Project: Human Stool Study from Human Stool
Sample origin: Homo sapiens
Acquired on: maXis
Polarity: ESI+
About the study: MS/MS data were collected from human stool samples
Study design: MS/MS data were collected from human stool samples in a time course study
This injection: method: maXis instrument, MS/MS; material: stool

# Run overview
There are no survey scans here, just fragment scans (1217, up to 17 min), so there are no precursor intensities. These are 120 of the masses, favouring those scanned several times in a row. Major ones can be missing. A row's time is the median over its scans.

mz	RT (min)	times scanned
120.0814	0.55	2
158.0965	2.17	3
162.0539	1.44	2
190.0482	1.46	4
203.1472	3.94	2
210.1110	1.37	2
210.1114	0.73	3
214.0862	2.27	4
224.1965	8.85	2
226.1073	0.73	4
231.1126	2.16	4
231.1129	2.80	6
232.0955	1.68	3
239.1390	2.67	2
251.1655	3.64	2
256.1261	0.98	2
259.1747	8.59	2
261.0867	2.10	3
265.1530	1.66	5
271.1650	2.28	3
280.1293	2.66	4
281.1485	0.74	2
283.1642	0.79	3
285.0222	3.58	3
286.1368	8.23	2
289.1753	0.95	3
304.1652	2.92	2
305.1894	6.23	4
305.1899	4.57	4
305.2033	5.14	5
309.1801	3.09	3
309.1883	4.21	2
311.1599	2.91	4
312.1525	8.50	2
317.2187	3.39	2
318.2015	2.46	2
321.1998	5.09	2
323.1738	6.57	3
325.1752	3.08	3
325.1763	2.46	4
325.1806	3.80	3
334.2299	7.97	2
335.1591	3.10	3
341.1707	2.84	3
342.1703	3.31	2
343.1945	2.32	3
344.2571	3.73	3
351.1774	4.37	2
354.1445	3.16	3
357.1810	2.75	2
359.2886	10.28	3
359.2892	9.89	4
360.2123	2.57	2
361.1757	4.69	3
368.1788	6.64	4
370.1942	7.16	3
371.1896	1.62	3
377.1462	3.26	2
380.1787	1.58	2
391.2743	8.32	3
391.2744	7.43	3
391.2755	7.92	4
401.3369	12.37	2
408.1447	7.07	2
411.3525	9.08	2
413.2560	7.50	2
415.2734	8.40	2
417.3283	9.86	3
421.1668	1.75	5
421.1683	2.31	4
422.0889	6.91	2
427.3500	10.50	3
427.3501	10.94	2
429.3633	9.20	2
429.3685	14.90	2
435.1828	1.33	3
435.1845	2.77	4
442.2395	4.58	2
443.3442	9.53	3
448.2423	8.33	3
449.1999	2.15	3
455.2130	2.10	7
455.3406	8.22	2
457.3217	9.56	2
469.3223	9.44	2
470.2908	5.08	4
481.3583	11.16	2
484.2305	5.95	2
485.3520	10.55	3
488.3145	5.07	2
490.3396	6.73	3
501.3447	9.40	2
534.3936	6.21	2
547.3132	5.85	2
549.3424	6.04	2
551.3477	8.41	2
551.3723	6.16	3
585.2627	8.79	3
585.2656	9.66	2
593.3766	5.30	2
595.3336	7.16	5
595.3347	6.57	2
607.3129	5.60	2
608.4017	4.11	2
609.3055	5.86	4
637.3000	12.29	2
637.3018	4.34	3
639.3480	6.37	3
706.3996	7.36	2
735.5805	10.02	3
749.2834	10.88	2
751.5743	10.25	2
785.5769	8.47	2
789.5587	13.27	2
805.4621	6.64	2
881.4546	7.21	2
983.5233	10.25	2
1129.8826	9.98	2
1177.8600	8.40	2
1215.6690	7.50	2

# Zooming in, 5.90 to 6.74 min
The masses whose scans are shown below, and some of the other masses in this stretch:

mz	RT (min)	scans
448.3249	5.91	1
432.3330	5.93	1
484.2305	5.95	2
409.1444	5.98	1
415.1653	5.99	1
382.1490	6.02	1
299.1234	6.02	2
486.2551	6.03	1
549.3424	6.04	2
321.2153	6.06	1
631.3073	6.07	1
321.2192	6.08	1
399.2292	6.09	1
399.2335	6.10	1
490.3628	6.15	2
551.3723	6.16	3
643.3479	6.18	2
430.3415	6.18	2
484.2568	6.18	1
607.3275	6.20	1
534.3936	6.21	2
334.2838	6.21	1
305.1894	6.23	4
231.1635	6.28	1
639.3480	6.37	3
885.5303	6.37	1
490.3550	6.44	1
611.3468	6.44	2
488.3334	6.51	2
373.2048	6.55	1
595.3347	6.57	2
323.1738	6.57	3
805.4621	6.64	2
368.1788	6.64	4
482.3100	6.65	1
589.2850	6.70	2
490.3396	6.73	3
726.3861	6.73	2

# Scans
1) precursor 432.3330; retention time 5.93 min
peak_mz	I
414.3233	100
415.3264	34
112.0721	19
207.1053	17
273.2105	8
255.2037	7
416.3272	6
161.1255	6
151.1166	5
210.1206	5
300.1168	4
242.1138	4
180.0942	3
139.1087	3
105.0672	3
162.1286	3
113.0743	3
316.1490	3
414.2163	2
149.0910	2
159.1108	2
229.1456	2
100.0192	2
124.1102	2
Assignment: Precursor loses H2O to 414.3233.

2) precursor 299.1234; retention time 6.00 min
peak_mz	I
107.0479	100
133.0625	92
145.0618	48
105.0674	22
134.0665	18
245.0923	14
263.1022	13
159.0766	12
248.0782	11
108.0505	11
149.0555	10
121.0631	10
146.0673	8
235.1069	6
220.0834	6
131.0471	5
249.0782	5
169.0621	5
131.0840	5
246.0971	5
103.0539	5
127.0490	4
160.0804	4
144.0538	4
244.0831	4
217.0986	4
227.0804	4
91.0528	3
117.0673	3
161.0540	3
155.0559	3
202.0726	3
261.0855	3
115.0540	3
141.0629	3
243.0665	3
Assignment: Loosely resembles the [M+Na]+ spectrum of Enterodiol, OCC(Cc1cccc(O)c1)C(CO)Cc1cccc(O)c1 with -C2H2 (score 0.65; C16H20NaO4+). Formula candidates: C13H19N2O6+, score 0.25. Precursor loses 2 H2O to 263.1022, 3 H2O to 245.0923.

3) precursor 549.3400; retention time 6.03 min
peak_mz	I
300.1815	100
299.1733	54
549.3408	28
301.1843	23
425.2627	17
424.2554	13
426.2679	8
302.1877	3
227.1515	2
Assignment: Ion formula probably C32H43N4O4+. What was isolated is the M+2 isotope of that ion. (p = 0.58)

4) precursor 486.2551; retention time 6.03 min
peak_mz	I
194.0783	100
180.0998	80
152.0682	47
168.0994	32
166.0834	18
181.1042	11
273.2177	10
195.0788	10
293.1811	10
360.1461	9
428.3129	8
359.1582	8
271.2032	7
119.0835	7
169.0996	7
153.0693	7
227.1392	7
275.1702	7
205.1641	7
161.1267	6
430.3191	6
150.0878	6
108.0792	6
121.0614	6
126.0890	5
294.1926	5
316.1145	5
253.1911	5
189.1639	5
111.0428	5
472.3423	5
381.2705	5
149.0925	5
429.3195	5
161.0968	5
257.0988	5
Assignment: Ion formula probably C26H36N3O6+. This scan alone may not settle the call. (p = 0.70).
Peaks: 360.1461: C19H22NO6+; 359.1582: C19H23N2O5+; 316.1145: C17H18NO5+; 294.1926: C13H28NO6+; 273.2177: C14H29N2O3+; 257.0988: C19H13O+; 253.1911: C14H25N2O2+; 227.1392: C11H19N2O3+; 194.0783: C5H12N3O5+; 189.1639: C14H21+; 169.0996: C13H13+; 168.0994: C4H14N3O4+; 166.0834: C4H12N3O4+; 161.1267: C7H17N2O2+; 161.0968: C11H13O+; 150.0878: C4H12N3O3+; 149.0925: C5H13N2O3+; 121.0614: C3H9N2O3+; 108.0792: C7H10N+

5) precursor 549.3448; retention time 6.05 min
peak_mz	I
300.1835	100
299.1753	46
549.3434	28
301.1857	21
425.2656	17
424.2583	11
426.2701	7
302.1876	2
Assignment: C32H45N4O4+; most likely C32H44N4O4 as [M+H]+. No structure assigned. (p = 0.85). Class: Tetrapyrroles and derivatives. This scan alone may not settle the call.
Peaks: 549.3434: C32H45N4O4+ (precursor); 425.2656: C27H37O4+; 424.2583: C25H34N3O3+; 299.1753: C18H23N2O2+

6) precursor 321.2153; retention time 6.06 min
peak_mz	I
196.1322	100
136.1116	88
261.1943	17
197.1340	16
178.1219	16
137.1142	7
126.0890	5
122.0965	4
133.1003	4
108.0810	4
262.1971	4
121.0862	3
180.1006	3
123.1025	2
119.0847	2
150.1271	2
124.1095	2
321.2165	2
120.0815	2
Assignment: Ion formula probably C18H29N2O3+. (p = 0.81).
Peaks: 321.2165: C18H29N2O3+ (precursor); 261.1943: C16H25N2O+ (loss of C2H4O2); 196.1322: C11H18NO2+; 178.1219: C11H16NO+; 136.1116: C9H14N+; 122.0965: C8H12N+

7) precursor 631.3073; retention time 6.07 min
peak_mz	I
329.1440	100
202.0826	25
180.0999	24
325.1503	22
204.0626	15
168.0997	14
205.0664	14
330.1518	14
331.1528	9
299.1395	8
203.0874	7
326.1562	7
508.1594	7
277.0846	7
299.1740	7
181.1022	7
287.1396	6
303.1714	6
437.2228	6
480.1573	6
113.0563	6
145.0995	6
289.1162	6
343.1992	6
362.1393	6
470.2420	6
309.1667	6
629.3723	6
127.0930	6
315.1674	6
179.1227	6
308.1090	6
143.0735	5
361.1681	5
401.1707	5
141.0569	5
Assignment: C33H44N4NaO7+; most likely C33H44N4O7 as [M+Na]+. No structure assigned. (p = 0.78). Class: Tetrapyrroles and derivatives. Another ion of the same compound would help confirm this.
Peaks: 113.0563: C4H10NaO2+

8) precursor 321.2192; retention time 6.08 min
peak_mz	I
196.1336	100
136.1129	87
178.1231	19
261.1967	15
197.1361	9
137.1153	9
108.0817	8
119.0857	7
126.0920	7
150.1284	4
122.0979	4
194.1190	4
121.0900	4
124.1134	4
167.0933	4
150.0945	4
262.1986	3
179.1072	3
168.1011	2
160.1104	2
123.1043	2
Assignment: Ion formula probably C18H29N2O3+. (p = 0.81).
Peaks: 261.1967: C16H25N2O+ (loss of C2H4O2); 196.1336: C11H18NO2+; 178.1231: C11H16NO+; 150.1284: C10H16N+; 136.1129: C9H14N+; 126.0920: C7H12NO+; 119.0857: C9H11+; 108.0817: C7H10N+

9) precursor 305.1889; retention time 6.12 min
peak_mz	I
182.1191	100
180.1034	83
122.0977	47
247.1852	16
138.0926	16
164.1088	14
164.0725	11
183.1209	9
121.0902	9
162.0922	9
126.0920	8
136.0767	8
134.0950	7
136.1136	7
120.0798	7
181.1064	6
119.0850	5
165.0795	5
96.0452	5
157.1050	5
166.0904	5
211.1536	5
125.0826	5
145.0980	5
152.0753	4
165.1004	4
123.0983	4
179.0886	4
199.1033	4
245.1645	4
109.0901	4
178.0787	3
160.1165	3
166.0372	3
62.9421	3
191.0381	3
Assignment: Formula candidates: C14H29N2O3S+, score 0.32. By mass alone: 136.1136 C9H14N+, 122.0977 C8H12N+.

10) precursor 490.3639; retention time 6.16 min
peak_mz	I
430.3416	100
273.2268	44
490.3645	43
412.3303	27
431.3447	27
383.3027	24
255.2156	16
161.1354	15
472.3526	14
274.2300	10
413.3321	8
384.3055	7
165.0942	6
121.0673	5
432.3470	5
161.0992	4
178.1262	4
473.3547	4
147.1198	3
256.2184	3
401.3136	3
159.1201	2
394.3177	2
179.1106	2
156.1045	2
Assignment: Precursor loses H2O to 472.3526, C2H4O2 to 430.3416.

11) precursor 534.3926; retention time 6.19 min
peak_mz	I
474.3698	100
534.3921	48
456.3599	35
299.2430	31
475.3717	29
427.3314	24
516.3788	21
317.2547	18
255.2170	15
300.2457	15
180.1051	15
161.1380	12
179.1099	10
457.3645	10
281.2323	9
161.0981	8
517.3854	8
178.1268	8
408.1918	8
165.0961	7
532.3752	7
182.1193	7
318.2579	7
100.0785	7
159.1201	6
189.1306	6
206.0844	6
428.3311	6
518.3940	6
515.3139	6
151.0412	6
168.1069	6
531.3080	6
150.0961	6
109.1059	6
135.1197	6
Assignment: Precursor loses H2O to 516.3788, C2H4O2 to 474.3698.

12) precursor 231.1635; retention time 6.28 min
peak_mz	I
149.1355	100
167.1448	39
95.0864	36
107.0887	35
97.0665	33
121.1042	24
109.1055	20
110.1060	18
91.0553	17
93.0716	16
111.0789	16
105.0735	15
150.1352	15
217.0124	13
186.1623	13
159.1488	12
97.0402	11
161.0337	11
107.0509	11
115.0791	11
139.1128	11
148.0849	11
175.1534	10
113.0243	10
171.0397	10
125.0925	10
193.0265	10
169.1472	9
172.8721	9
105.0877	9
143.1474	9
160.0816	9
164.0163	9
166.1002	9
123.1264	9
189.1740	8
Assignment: By mass alone: 167.1448 C11H19O+, 97.0665 C6H9O+, 95.0864 C7H11+.

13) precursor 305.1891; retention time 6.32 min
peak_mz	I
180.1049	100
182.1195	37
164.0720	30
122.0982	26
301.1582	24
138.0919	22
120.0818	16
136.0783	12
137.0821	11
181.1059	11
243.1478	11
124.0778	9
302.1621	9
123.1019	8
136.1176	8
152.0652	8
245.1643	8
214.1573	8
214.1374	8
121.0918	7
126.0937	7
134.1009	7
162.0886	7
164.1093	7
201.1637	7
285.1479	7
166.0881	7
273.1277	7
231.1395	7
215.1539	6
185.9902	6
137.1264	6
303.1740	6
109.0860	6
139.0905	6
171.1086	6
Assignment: Formula candidates: C14H29N2O3S+, score 0.12. By mass alone: 122.0982 C8H12N+.

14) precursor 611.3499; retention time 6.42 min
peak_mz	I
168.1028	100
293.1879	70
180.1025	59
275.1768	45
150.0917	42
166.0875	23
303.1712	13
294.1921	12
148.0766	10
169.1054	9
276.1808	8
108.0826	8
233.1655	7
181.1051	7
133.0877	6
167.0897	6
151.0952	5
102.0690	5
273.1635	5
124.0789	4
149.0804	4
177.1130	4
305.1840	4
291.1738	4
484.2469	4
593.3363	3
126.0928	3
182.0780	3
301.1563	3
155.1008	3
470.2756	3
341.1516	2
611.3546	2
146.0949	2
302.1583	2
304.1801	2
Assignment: C33H47N4O7+; most likely C33H46N4O7 as [M+H]+. No structure assigned. (p = 0.83). Class: Tetrapyrroles and derivatives.
Peaks: 273.1635: C21H21+; 233.1655: C14H21N2O+; 180.1025: C10H14NO2+; 168.1028: C9H14NO2+; 166.0875: C9H12NO2+; 150.0917: C9H12NO+; 148.0766: C9H10NO+; 108.0826: C7H10N+

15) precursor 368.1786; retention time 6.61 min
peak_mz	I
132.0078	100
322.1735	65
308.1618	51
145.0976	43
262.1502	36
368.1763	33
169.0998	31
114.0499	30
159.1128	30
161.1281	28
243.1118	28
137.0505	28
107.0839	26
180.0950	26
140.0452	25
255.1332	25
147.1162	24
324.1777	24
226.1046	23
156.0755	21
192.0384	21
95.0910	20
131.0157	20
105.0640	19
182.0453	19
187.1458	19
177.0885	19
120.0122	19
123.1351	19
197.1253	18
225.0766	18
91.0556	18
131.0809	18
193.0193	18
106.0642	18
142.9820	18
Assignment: Formula candidates: C17H26N3O6+, score 0.14. Precursor loses CH2O2 to 322.1735. By mass alone: 105.0640 C3H9N2O2+.

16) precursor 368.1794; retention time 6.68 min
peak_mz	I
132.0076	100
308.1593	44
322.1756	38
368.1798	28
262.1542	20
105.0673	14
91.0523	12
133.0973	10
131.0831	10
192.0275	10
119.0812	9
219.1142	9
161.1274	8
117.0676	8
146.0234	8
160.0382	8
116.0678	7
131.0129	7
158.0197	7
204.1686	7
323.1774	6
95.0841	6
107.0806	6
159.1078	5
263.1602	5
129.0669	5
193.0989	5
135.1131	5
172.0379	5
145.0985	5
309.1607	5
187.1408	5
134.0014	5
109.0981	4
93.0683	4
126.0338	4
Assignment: Formula candidates: C17H26N3O6+, score 0.25. Precursor loses CH2O2 to 322.1756, C2H4O2 to 308.1593.

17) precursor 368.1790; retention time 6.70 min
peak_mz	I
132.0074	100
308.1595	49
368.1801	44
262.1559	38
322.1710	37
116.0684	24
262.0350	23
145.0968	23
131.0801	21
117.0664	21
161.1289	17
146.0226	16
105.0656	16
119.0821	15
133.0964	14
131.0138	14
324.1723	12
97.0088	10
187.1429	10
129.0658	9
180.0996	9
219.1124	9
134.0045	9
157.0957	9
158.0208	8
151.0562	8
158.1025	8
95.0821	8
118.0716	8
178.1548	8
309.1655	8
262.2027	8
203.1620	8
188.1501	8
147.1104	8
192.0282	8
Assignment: Precursor loses CH2O2 to 322.1710, C2H4O2 to 308.1595. By mass alone: 131.0801 C5H11N2O2+.

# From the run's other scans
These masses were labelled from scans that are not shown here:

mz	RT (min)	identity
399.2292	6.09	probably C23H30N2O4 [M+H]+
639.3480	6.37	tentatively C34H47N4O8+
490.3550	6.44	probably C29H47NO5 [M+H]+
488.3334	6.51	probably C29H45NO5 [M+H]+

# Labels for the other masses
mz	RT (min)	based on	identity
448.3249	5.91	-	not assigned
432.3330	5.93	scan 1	not assigned
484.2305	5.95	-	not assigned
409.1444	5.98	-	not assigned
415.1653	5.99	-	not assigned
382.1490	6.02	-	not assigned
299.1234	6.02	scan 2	not assigned
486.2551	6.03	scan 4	tentatively C26H36N3O6+
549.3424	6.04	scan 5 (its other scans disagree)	probably C32H44N4O4 [M+H]+
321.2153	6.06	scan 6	tentatively C18H29N2O3+
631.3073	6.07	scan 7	probably C33H44N4O7 [M+Na]+
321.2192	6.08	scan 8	tentatively C18H29N2O3+
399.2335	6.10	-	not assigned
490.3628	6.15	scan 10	not assigned
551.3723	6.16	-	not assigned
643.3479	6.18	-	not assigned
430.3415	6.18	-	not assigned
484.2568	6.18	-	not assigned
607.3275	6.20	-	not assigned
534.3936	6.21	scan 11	not assigned
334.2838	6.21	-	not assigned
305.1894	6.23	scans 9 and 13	not assigned
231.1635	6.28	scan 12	not assigned
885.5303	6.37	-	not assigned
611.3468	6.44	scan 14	probably C33H46N4O7 [M+H]+
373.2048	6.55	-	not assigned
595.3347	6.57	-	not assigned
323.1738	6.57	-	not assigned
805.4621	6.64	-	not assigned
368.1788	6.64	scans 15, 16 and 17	not assigned
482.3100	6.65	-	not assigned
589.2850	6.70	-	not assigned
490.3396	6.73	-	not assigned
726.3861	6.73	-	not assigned